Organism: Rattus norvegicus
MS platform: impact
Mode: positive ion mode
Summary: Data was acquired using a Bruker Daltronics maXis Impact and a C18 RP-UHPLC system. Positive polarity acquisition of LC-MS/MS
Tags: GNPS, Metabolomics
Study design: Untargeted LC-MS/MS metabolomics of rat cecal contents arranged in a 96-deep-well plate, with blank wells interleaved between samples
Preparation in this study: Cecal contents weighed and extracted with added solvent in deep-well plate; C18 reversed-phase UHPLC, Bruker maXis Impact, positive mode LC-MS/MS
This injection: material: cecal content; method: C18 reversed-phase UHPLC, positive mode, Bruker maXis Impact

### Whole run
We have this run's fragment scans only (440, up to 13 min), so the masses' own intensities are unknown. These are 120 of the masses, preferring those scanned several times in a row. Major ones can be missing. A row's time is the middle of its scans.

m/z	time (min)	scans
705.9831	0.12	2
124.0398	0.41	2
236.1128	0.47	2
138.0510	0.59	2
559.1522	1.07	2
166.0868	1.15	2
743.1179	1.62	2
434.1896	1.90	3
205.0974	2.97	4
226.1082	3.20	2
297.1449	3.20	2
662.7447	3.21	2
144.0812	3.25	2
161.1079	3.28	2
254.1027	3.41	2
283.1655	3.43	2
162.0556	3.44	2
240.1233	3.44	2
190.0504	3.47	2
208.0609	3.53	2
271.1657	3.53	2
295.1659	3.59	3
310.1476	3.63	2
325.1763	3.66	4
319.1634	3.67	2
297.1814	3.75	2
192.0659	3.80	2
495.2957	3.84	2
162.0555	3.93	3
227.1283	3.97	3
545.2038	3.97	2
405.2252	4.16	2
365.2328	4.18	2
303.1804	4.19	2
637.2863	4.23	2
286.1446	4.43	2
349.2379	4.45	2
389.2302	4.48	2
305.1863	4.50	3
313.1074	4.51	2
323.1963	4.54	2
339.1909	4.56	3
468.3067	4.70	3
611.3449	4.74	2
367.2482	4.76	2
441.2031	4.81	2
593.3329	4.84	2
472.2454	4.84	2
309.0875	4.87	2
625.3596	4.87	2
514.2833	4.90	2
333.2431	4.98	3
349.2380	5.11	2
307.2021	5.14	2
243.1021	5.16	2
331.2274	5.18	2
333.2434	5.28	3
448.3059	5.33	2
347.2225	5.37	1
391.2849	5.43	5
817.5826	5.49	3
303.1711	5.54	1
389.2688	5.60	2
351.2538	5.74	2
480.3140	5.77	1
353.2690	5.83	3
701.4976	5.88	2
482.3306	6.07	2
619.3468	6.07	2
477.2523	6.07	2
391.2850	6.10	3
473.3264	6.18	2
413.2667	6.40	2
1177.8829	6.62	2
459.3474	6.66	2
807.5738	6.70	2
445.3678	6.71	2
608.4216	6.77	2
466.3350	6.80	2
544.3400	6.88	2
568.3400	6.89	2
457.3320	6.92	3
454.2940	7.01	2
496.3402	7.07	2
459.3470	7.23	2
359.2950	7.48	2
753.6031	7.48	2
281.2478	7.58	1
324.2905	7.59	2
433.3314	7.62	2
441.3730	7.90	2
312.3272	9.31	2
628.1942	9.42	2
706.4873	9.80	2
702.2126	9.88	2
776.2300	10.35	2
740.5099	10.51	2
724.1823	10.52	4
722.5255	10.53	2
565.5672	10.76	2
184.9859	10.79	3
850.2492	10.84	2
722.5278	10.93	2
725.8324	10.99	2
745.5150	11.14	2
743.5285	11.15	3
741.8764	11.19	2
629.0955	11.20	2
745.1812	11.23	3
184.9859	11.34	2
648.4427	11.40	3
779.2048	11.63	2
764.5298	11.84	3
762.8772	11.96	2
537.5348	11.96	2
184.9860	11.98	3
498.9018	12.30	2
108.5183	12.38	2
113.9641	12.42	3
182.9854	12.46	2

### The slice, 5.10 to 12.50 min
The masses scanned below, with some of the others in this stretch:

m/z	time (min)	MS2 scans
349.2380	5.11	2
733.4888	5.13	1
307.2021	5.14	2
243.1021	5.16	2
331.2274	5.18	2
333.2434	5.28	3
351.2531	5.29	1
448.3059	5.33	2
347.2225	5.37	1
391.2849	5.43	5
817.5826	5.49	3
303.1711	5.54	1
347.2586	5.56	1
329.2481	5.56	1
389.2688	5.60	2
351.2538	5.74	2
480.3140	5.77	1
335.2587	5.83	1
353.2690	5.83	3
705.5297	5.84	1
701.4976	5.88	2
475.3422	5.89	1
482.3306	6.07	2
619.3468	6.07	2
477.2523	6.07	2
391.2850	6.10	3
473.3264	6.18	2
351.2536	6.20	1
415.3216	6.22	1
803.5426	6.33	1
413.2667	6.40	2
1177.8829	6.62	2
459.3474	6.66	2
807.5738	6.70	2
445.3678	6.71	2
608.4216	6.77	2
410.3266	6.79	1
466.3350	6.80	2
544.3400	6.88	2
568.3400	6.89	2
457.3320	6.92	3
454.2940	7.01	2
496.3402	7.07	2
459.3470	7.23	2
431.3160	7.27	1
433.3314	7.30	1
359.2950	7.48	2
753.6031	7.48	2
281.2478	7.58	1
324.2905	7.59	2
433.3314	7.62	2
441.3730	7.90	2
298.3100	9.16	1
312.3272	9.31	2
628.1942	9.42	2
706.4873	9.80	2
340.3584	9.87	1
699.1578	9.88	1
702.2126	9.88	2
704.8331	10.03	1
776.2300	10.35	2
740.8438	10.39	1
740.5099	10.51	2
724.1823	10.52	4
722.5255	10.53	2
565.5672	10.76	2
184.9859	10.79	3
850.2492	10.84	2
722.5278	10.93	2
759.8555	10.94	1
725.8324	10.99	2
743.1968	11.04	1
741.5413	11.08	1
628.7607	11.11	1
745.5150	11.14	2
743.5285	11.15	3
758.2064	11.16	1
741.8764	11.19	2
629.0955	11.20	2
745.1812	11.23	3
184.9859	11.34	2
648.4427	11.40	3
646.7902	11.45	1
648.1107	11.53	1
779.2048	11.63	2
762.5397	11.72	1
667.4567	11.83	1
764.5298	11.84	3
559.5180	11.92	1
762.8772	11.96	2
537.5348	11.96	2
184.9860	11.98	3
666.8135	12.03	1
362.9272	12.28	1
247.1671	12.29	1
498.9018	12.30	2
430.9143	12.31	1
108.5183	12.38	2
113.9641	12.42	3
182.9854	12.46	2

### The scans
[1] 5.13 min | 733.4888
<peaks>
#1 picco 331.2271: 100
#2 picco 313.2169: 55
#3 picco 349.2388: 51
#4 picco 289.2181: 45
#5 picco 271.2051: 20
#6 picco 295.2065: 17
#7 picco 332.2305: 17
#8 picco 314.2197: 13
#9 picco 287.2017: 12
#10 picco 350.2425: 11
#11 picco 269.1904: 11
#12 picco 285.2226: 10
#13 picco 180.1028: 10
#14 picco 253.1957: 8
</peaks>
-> Ion formula C42H69O10+; adduct and structure open. Confidence 0.96.
Peak formulas, by exact mass: 253.1957: C19H25+; 269.1904: C19H25O+; 271.2051: C19H27O+; 285.2226: C20H29O+; 287.2017: C19H27O2+; 289.2181: C19H29O2+; 295.2065: C21H27O+; 313.2169: C21H29O2+; 331.2271: C21H31O3+; 349.2388: C21H33O4+

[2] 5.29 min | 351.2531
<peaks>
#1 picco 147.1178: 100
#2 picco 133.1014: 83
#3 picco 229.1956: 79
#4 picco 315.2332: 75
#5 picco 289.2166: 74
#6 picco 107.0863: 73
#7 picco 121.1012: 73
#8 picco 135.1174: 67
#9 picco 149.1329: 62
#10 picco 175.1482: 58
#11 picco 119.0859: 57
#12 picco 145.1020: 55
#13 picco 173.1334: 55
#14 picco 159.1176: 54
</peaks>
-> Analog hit: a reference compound | C=CC1(C)CC(O)C2(CCC3C(C)(C(=O)O)CCCC3(C)C2=O)C1 | [M+H]+ | delta +16.0313 | +CH4. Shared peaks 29, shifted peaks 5. Likely C21H34O4, observed as [M+H]+. The formula is firmer than the structure.
Peak formulas, by exact mass: 107.0863: C8H11+; 119.0859: C9H11+; 121.1012: C9H13+; 133.1014: C10H13+; 135.1174: C10H15+; 145.1020: C11H13+; 147.1178: C11H15+; 149.1329: C11H17+; 159.1176: C12H15+ (loss of C9H20O4); 173.1334: C13H17+ (loss of C8H18O4); 175.1482: C13H19+ (loss of C8H16O4); 229.1956: C17H25+ (loss of C4H10O4); 289.2166: C19H29O2+ (loss of C2H6O2); 315.2332: C21H31O2+ (loss of 2 H2O)

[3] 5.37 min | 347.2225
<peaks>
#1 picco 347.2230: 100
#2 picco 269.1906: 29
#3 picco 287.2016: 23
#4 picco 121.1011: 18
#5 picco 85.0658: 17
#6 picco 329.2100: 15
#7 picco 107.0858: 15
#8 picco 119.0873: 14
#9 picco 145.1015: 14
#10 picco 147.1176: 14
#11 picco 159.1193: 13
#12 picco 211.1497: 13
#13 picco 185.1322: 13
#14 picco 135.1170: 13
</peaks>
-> Likely formula C21H30O4 ([M+H]+, ion C21H31O4+). Confidence 0.82.
Peak formulas, by exact mass: 85.0658: C5H9O+; 107.0858: C8H11+; 121.1011: C9H13+; 135.1170: C10H15+; 145.1015: C11H13+; 147.1176: C11H15+; 185.1322: C14H17+ (loss of C7H14O4); 211.1497: C16H19+ (loss of C5H12O4); 269.1906: C19H25O+ (loss of C2H6O3); 287.2016: C19H27O2+ (loss of C2H4O2); 347.2230: C21H31O4+ (precursor)
Candidates for C21H30O4 [M+H]+, with the chance of each: 17alpha-hydroxy-5alpha-pregnan-3,11,20-trione, CC(=O)C1(O)CCC2C3CCC4CC(=O)CCC4(C)C3C(=O)CC21C (10%); 21-hydroxy-5beta-pregnane-3,11,20-trione, CC12CC(=O)C3C(CCC4CC(=O)CCC43C)C1CCC2C(=O)CO (7%); CC(=O)OC1CCC2(C)C(C1)C(=O)CC1C3CC(=O)CC3(C)CCC12 (3%); something else (80%)

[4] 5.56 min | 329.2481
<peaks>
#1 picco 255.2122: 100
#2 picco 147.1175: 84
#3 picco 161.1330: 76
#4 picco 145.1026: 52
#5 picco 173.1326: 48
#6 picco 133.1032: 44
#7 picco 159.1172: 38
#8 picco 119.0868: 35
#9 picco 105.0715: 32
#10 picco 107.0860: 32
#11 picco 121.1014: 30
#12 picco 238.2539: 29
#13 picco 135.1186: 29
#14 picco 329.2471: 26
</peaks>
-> Ion formula C22H33O2+; adduct and structure open. Confidence 1.00. Class: Steroids and steroid derivatives.
Peak formulas, by exact mass: 107.0860: C8H11+; 119.0868: C9H11+; 121.1014: C9H13+; 145.1026: C11H13+ (loss of C11H20O2); 147.1175: C11H15+ (loss of C11H18O2); 159.1172: C12H15+ (loss of C10H18O2); 161.1330: C12H17+ (loss of C10H16O2); 173.1326: C13H17+ (loss of C9H16O2); 255.2122: C19H27+ (loss of C3H6O2); 329.2471: C22H33O2+ (precursor)

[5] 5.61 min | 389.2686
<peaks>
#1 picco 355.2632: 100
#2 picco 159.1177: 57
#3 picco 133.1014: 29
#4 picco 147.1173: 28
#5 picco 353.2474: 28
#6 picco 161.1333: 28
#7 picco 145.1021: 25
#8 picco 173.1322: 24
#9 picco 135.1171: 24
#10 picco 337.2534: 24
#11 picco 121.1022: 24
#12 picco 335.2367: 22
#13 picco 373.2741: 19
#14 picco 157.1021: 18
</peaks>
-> Level 3: related to the [M+H-2H2O]+ ion of 1beta,3alpha,7alpha-Trihydroxy-5beta-cholan-24-oic Acid, CC(CCC(=O)O)C1CCC2C3C(O)CC4CC(O)CC(O)C4(C)C3CCC12C, with +O (+15.9949 Da). 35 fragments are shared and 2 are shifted. That gives C24H37O4+. Likely change: an extra oxygen (hydroxylated or oxidized form). The link is tentative.
Peak formulas, by exact mass: 121.1022: C9H13+; 133.1014: C10H13+; 135.1171: C10H15+; 145.1021: C11H13+; 147.1173: C11H15+; 157.1021: C12H13+; 159.1177: C12H15+; 161.1333: C12H17+; 173.1322: C13H17+; 335.2367: C24H31O+ (loss of 3 H2O); 353.2474: C24H33O2+ (loss of 2 H2O)

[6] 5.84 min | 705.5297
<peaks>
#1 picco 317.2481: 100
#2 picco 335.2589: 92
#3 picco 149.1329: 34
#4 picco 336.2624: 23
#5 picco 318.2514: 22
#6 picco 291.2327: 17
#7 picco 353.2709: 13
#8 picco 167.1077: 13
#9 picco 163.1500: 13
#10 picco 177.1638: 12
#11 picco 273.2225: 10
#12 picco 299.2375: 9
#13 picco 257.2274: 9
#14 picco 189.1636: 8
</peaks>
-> Ion formula C42H73O8+; adduct and structure open. Confidence 0.95.
Peak formulas, by exact mass: 149.1329: C11H17+; 167.1077: C10H15O2+; 177.1638: C13H21+; 189.1636: C14H21+; 257.2274: C19H29+; 273.2225: C19H29O+; 291.2327: C19H31O2+; 299.2375: C21H31O+; 317.2481: C21H33O2+; 335.2589: C21H35O3+; 353.2709: C21H37O4+

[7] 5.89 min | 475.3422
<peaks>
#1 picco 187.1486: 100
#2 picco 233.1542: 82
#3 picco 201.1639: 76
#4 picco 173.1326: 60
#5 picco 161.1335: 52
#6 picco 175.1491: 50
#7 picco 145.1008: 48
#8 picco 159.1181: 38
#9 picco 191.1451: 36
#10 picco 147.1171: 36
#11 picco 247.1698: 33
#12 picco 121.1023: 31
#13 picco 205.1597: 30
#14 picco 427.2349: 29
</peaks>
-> Likely formula C29H46O5 ([M+H]+, ion C29H47O5+). Confidence 0.90. Class: Prenol lipids.
Peak formulas, by exact mass: 121.1023: C9H13+; 145.1008: C11H13+; 147.1171: C11H15+; 159.1181: C12H15+; 161.1335: C12H17+; 173.1326: C13H17+; 175.1491: C13H19+; 187.1486: C14H19+; 201.1639: C15H21+; 205.1597: C14H21O+; 233.1542: C15H21O2+; 247.1698: C16H23O2+

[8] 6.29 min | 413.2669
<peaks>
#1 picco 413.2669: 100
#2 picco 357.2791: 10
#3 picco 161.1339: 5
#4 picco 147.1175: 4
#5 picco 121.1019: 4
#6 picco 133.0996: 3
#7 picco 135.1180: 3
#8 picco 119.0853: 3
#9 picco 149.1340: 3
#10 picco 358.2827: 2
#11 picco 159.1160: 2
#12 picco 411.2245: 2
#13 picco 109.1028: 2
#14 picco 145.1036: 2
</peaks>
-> Ion formula C24H38NaO4+; adduct and structure open. Confidence 0.97. Class: Steroids and steroid derivatives.
Peak formulas, by exact mass: 119.0853: C9H11+; 121.1019: C9H13+; 135.1180: C10H15+; 147.1175: C11H15+; 149.1340: C11H17+; 161.1339: C12H17+; 413.2669: C24H38NaO4+ (precursor)

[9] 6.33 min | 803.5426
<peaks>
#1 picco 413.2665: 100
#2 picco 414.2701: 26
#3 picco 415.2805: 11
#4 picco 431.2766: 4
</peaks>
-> Ion formula C48H76NaO8+; adduct and structure open. Confidence 1.00. Class: Steroids and steroid derivatives.
Peak formulas, by exact mass: 413.2665: C24H38NaO4+

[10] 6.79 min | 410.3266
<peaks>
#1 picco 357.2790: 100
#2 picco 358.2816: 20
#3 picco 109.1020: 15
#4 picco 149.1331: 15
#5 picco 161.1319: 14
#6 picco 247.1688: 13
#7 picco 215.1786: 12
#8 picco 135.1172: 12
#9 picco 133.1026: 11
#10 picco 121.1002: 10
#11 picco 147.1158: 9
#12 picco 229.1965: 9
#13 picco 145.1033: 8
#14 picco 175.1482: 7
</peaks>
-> Ion formula C24H44NO4+; adduct and structure open. Confidence 1.00. Class: Steroids and steroid derivatives.
Peak formulas, by exact mass: 109.1020: C8H13+; 133.1026: C10H13+; 135.1172: C10H15+; 149.1331: C11H17+; 175.1482: C13H19+; 357.2790: C24H37O2+ (loss of 2 H2O + NH3)
Candidates for C24H40O4 [M+NH4]+, with the chance of each: Hyodeoxycholic acid, CC(CCC(=O)O)C1CCC2C3CC(O)C4CC(O)CCC4(C)C3CCC12C (11%); Deoxycholic acid, CC(CCC(=O)O)C1CCC2C3CCC4CC(O)CCC4(C)C3CC(O)C12C (10%); CC(CCC(=O)O)C1CCC2C3CCC4CC(O)CCC4(C)C3C(O)CC12C (7%); Avideoxycholic acid, CC(CCC(=O)O)C1C(O)CC2C3CCC4CC(O)CCC4(C)C3CCC21C (7%); CC(CCC(=O)O)C1CCC2C3CCC4CCC(O)C(O)C4(C)C3CCC12C (6%); something else (59%)

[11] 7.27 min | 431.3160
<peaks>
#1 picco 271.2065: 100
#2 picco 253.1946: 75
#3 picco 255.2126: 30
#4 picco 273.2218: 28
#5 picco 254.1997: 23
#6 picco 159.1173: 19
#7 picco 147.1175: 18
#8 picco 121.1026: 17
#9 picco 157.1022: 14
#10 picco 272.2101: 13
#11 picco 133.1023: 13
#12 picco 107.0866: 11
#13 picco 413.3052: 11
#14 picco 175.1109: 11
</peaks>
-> Ion formula C27H43O4+; adduct and structure open. Confidence 1.00. Class: Steroids and steroid derivatives.
Peak formulas, by exact mass: 107.0866: C8H11+; 121.1026: C9H13+; 133.1023: C10H13+; 147.1175: C11H15+; 157.1022: C12H13+; 159.1173: C12H15+; 253.1946: C19H25+ (loss of C8H18O4); 255.2126: C19H27+ (loss of C8H16O4); 271.2065: C19H27O+ (loss of C8H16O3); 273.2218: C19H29O+ (loss of C8H14O3); 413.3052: C27H41O3+ (loss of H2O)

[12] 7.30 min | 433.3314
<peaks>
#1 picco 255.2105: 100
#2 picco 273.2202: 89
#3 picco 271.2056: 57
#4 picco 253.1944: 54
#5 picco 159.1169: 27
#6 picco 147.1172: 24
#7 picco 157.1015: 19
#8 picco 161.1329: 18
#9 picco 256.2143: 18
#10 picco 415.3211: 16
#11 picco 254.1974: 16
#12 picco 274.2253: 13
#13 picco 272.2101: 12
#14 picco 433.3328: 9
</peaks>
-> Likely formula C27H44O4 ([M+H]+, ion C27H45O4+). Confidence 0.93.
Peak formulas, by exact mass: 147.1172: C11H15+; 157.1015: C12H13+; 159.1169: C12H15+; 161.1329: C12H17+; 255.2105: C19H27+ (loss of C8H18O4); 271.2056: C19H27O+ (loss of C8H18O3); 415.3211: C27H43O3+ (loss of H2O); 433.3328: C27H45O4+ (precursor)

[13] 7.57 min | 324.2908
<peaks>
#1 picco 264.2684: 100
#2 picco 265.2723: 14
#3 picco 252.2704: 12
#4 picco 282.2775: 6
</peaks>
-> Probably Cer 20:1;O2, C20H39NO3, as [M+H-H2O]+. Confidence 0.74.
Peak formulas, by exact mass: 252.2704: C17H34N+ (loss of C3H4O2); 264.2684: C18H34N+ (loss of C2H4O2)

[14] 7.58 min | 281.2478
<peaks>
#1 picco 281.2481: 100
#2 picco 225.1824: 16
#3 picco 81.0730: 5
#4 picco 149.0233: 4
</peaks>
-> Best ion formula, uncertain: C18H33O2+.

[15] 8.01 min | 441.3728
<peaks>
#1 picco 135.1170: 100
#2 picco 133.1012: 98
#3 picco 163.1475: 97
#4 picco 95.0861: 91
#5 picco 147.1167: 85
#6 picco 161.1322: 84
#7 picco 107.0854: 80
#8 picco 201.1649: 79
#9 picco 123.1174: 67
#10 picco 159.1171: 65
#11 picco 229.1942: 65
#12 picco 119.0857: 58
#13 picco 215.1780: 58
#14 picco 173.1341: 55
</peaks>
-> Ion formula C30H49O2+; adduct and structure open. Confidence 1.00. Class: Prenol lipids.
Peak formulas, by exact mass: 95.0861: C7H11+; 107.0854: C8H11+; 119.0857: C9H11+; 123.1174: C9H15+; 133.1012: C10H13+; 135.1170: C10H15+; 147.1167: C11H15+; 159.1171: C12H15+; 161.1322: C12H17+; 173.1341: C13H17+; 201.1649: C15H21+

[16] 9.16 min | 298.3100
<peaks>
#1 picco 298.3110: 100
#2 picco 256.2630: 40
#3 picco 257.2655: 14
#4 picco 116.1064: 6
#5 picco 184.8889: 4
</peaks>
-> Likely formula C19H39NO ([M+H]+, ion C19H40NO+). Confidence 0.99. Class: Fatty Acyls.
Peak formulas, by exact mass: 116.1064: C6H14NO+ (loss of C13H26); 256.2630: C16H34NO+ (loss of C3H6); 298.3110: C19H40NO+ (precursor)
Candidates for C19H39NO [M+H]+, with the chance of each: Hexadecanoic acid propylamide, CCCCCCCCCCCCCCCC(=O)NCCC (15%); Palmitoylisopropylamide, CCCCCCCCCCCCCCCC(=O)NC(C)C (9%); something else (76%)

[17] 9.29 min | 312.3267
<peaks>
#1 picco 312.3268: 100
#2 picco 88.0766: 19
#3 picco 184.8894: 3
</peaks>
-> Ion formula C20H42NO+; adduct and structure open. Confidence 0.93.
Peak formulas, by exact mass: 88.0766: C4H10NO+; 312.3268: C20H42NO+ (precursor)

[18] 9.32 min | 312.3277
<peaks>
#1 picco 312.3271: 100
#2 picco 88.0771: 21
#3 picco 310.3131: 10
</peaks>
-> Likely formula C20H41NO ([M+H]+, ion C20H42NO+). Confidence 0.82.
Peak formulas, by exact mass: 88.0771: C4H10NO+; 312.3271: C20H42NO+ (precursor)
Candidates for C20H41NO [M+H]+, with the chance of each: 4-hexadecylmorpholine, CCCCCCCCCCCCCCCCN1CCOCC1 (34%); something else (66%)

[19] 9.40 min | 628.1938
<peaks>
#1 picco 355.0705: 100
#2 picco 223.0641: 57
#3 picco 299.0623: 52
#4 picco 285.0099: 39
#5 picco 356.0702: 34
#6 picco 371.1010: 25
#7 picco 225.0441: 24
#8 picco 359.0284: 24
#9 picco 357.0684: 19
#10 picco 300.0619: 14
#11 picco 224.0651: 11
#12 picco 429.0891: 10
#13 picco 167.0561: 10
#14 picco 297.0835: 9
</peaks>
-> Likely siloxane background ion. Confidence 0.95.

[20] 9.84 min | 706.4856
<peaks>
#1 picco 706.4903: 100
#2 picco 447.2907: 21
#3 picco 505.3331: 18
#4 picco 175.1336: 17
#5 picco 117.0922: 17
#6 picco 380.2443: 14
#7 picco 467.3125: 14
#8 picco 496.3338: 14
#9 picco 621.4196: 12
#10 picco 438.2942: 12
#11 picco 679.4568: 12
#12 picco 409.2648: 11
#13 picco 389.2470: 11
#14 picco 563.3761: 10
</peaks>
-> Low-mass fragments fit 117.0922 C6H13O2+.

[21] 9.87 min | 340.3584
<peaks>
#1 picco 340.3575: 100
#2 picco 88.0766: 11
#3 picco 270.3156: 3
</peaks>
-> Ion formula C22H46NO+; adduct and structure open. Confidence 0.99.
Peak formulas, by exact mass: 88.0766: C4H10NO+; 270.3156: C18H40N+ (loss of C4H6O); 340.3575: C22H46NO+ (precursor)

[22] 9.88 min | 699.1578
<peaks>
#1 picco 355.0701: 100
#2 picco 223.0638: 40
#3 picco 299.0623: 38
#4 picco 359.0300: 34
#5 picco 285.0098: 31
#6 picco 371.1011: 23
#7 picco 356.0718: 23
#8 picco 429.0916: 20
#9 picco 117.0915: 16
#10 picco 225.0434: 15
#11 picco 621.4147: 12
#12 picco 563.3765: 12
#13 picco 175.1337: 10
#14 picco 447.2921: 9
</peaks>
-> Likely siloxane background ion. Confidence 0.95.

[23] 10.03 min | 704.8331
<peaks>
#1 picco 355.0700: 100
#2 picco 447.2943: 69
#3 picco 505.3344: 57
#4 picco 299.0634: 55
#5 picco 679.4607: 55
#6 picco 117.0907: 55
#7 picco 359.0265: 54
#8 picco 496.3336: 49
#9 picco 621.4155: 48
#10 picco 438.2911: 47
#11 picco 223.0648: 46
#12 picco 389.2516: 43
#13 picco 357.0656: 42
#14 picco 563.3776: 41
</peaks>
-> Likely siloxane background ion. A better scan would help confirm this. Confidence 0.93.

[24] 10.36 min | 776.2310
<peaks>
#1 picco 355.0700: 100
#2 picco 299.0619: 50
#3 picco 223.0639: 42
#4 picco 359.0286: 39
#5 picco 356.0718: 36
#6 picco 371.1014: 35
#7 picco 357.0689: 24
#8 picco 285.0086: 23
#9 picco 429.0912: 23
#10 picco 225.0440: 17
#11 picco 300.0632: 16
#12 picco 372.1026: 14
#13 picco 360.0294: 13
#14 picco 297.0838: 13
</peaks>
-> Likely siloxane background ion. Confidence 0.95.

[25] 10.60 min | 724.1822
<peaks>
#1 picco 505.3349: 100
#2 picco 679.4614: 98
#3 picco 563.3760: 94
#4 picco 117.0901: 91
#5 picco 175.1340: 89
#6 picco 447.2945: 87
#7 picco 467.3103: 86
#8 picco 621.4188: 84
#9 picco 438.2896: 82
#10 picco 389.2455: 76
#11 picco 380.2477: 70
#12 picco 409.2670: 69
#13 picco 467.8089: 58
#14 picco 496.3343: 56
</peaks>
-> No confident match or formula.

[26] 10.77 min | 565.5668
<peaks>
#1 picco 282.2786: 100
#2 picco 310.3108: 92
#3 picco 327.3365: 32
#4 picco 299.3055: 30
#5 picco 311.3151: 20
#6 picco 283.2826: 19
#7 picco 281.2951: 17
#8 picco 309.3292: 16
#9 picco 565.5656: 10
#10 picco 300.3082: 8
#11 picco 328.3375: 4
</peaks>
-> Likely N-[2-(hexadecanoylamino)ethyl]octadecanamide, CCCCCCCCCCCCCCCCCC(=O)NCCNC(=O)CCCCCCCCCCCCCCC or a close isomer (C36H72N2O2, [M+H]+). Confidence 0.73. Class: Fatty Acyls.
Peak formulas, by exact mass: 281.2951: C18H37N2+; 282.2786: C18H36NO+; 299.3055: C18H39N2O+; 309.3292: C20H41N2+; 310.3108: C20H40NO+; 327.3365: C20H43N2O+; 565.5656: C36H73N2O2+ (precursor)

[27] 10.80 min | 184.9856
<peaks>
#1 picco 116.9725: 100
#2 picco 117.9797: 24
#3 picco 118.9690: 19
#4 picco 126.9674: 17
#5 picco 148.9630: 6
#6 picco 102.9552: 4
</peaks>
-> Likely inorganic or metal-containing ion. Confidence 0.80.

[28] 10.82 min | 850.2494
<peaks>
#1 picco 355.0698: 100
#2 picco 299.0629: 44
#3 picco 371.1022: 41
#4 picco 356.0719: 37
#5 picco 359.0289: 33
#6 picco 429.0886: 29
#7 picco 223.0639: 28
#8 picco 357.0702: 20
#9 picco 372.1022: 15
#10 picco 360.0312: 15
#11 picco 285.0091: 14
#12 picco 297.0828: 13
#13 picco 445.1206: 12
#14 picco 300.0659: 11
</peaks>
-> Likely siloxane background ion. Confidence 0.95.

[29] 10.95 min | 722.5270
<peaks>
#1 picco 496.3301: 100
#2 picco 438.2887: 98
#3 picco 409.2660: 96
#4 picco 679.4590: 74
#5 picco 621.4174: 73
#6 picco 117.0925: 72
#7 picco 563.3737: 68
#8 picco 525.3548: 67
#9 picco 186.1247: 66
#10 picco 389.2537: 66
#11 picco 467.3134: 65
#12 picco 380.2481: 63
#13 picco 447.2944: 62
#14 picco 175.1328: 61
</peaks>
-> Low-mass fragments fit 117.0925 C6H13O2+.

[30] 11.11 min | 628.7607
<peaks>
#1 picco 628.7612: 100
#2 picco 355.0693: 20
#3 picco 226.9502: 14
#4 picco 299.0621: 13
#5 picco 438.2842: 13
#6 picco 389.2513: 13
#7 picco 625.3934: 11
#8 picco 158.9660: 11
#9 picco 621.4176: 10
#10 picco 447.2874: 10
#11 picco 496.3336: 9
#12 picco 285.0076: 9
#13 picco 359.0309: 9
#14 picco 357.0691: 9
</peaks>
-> Likely inorganic or metal-containing ion. A better scan would help confirm this. Confidence 0.76.

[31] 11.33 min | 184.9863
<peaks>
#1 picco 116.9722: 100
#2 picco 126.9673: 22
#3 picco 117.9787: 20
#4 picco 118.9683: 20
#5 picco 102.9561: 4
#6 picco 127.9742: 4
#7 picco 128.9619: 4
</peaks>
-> Likely inorganic or metal-containing ion. Confidence 0.80.

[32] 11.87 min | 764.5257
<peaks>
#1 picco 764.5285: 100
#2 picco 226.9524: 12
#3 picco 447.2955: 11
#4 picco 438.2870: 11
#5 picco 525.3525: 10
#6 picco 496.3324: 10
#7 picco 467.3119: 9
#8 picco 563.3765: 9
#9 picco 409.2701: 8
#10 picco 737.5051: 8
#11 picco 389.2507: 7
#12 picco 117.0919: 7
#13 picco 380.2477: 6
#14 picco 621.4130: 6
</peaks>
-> Low-mass fragments fit 117.0919 C6H13O2+.

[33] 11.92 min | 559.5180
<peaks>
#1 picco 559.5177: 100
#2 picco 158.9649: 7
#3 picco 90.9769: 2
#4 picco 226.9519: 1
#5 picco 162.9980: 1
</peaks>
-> Likely inorganic or metal-containing ion. A better scan would help confirm this. Confidence 0.78.

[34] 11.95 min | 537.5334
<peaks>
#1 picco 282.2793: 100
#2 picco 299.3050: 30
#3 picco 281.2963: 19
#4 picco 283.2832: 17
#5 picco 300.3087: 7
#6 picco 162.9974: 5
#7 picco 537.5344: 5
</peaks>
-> Tentatively N-[2-(hexadecanoylamino)ethyl]hexadecanamide, CCCCCCCCCCCCCCCC(=O)NCCNC(=O)CCCCCCCCCCCCCCC or a related isomer (C34H68N2O2, [M+H]+). Confidence 0.68. Class: Fatty Acyls.
Peak formulas, by exact mass: 281.2963: C18H37N2+; 282.2793: C18H36NO+; 299.3050: C18H39N2O+; 537.5344: C34H69N2O2+ (precursor)

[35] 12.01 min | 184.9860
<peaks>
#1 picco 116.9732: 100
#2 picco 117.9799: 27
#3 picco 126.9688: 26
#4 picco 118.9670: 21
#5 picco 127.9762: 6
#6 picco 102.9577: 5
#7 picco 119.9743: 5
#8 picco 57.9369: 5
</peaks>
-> Likely inorganic or metal-containing ion. Confidence 0.80.

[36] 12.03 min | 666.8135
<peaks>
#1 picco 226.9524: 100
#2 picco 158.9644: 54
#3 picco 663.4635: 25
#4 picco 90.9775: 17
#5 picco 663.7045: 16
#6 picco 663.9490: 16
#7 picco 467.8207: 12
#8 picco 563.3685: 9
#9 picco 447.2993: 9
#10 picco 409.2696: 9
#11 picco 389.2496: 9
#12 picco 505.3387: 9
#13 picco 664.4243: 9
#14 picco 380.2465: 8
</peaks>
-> Likely inorganic or metal-containing ion. A better scan would help confirm this. Confidence 0.78.

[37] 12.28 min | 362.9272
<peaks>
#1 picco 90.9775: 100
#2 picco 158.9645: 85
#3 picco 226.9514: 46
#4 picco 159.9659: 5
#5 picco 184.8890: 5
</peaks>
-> Likely salt cluster ion. Confidence 0.94.

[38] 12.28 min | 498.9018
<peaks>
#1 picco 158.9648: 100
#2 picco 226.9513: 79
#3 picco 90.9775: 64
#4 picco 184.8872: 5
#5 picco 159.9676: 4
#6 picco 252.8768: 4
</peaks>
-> Likely salt cluster ion. Confidence 0.96.

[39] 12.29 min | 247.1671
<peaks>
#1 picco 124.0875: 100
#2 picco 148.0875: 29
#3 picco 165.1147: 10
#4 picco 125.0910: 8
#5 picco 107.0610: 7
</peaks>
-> Best ion formula, uncertain: C12H19N6+. Confidence 0.74.
Peak formulas, by exact mass: 107.0610: C6H7N2+ (loss of C6H12N4); 124.0875: C6H10N3+ (loss of C6H9N3); 148.0875: C8H10N3+ (loss of C4H9N3); 165.1147: C8H13N4+ (loss of C4H6N2)

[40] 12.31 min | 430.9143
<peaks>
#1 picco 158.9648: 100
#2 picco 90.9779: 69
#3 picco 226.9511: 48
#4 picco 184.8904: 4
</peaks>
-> Likely salt cluster ion. Confidence 0.80.

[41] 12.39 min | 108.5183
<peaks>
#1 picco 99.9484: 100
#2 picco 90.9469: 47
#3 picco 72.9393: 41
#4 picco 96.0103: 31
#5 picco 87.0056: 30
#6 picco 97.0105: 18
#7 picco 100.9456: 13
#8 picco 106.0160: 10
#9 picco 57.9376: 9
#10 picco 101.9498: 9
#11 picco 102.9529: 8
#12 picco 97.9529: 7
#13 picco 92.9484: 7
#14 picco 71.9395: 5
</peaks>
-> Likely inorganic or metal-containing ion. A better scan would help confirm this. Confidence 0.69.

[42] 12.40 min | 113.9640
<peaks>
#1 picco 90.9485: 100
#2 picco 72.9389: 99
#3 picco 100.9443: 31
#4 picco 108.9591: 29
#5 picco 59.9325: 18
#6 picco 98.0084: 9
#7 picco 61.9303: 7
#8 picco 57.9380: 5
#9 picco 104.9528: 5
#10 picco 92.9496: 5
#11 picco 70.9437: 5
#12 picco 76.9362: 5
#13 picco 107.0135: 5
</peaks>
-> Likely inorganic or metal-containing ion. Confidence 0.80.

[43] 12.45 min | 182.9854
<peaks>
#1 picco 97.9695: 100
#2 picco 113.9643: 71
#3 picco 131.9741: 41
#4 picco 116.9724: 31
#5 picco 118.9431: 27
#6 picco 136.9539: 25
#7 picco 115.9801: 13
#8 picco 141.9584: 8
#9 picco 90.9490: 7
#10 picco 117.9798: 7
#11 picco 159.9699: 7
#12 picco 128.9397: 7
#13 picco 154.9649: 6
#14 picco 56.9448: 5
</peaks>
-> Likely inorganic or metal-containing ion. Confidence 0.80.

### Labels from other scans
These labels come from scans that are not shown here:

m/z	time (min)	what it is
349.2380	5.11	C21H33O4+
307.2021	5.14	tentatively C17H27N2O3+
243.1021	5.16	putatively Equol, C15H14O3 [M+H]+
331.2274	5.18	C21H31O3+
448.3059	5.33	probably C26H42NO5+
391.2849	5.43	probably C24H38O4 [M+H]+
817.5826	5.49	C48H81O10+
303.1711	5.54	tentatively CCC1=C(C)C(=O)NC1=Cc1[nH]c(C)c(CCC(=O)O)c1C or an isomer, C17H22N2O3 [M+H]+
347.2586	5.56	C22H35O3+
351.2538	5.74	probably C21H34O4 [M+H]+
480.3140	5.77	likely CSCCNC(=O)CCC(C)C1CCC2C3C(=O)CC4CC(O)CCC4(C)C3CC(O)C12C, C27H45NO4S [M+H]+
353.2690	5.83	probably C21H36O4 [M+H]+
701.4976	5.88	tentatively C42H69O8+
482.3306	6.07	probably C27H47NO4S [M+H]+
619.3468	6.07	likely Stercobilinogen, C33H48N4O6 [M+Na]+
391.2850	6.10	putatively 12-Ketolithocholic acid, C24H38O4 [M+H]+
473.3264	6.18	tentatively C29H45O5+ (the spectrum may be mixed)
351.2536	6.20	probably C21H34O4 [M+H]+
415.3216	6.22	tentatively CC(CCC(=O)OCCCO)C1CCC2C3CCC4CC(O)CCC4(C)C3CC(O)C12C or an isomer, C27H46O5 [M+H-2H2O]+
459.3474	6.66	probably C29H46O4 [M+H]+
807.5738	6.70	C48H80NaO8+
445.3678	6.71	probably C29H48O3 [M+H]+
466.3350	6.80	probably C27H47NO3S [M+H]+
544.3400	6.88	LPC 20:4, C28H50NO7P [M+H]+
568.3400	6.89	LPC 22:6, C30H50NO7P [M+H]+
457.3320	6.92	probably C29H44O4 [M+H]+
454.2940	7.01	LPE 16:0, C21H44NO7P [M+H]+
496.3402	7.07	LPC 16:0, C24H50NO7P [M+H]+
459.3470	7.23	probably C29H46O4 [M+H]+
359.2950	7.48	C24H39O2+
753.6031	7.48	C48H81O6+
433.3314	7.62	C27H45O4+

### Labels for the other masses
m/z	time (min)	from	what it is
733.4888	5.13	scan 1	C42H69O10+
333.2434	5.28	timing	probably [M+H-H2O]+ of the molecule that gives 351.2531 (C21H34O4)
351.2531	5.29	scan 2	probably C21H34O4 [M+H]+
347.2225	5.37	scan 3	probably C21H30O4 [M+H]+
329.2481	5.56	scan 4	C22H33O2+
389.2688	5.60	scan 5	C24H37O4+
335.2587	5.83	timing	probably [M+H-H2O]+ of the molecule that gives 353.2690 (C21H36O4)
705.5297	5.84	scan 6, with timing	probably [2M+H]+ of the molecule that gives 353.2690 (C21H36O4)
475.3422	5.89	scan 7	probably C29H46O5 [M+H]+
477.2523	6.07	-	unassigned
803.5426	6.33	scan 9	C48H76NaO8+
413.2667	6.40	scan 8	C24H38NaO4+
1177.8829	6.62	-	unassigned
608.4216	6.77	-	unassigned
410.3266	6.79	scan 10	C24H44NO4+
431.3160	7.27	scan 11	C27H43O4+
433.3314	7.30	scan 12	probably C27H44O4 [M+H]+
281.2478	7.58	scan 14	tentatively C18H33O2+
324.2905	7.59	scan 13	likely Cer 20:1;O2, C20H39NO3 [M+H-H2O]+
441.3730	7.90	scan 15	C30H49O2+
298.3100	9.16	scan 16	probably C19H39NO [M+H]+
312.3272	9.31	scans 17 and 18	probably C20H41NO [M+H]+
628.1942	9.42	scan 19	probably a siloxane background ion
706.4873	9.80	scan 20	unassigned
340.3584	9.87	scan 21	C22H46NO+
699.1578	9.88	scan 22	probably a siloxane background ion
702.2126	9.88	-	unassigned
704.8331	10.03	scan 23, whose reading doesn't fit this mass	unassigned
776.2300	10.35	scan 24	probably a siloxane background ion
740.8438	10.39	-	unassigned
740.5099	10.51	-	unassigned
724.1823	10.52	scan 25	unassigned
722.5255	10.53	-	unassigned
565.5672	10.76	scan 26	likely N-[2-(hexadecanoylamino)ethyl]octadecanamide or an isomer, C36H72N2O2 [M+H]+, usually a lab contaminant
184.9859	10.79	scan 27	probably an inorganic or metal-containing ion
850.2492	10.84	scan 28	probably a siloxane background ion
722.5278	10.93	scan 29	unassigned
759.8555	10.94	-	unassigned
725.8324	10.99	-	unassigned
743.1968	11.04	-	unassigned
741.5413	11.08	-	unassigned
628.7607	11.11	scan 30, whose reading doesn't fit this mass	unassigned
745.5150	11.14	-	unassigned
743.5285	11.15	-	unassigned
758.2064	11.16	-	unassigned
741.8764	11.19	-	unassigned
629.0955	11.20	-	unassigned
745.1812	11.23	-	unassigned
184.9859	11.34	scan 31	probably an inorganic or metal-containing ion
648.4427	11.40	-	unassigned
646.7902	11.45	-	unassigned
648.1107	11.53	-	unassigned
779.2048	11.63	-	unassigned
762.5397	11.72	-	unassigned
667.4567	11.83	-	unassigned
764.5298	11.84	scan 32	unassigned
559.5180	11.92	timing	probably [M+Na]+ of the molecule that gives 537.5348 (tentatively N-[2-(hexadecanoylamino)ethyl]hexadecanamide or an isomer), usually a lab contaminant
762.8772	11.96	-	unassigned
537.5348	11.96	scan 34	tentatively N-[2-(hexadecanoylamino)ethyl]hexadecanamide or an isomer, C34H68N2O2 [M+H]+, usually a lab contaminant
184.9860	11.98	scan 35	probably an inorganic or metal-containing ion
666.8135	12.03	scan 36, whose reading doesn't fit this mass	unassigned
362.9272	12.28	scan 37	probably a salt cluster ion
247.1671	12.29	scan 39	tentatively C12H19N6+
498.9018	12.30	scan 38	probably a salt cluster ion
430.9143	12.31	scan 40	probably a salt cluster ion
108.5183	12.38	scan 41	probably an inorganic or metal-containing ion
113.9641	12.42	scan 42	probably an inorganic or metal-containing ion
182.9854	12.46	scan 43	probably an inorganic or metal-containing ion

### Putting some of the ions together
- At 5.29 min, 2 masses probably come from one molecule, C21H34O4: 351.2531 [M+H]+ and 333.2434 [M+H-H2O]+.
- At 5.83 min, 3 masses probably come from one molecule, C21H36O4: 353.2690 [M+H]+, 335.2587 [M+H-H2O]+ and 705.5297 [2M+H]+.
- At 11.96 min, 2 masses probably come from one molecule, tentatively N-[2-(hexadecanoylamino)ethyl]hexadecanamide or an isomer (C34H68N2O2), usually a lab contaminant: 537.5348 [M+H]+ and 559.5180 [M+Na]+.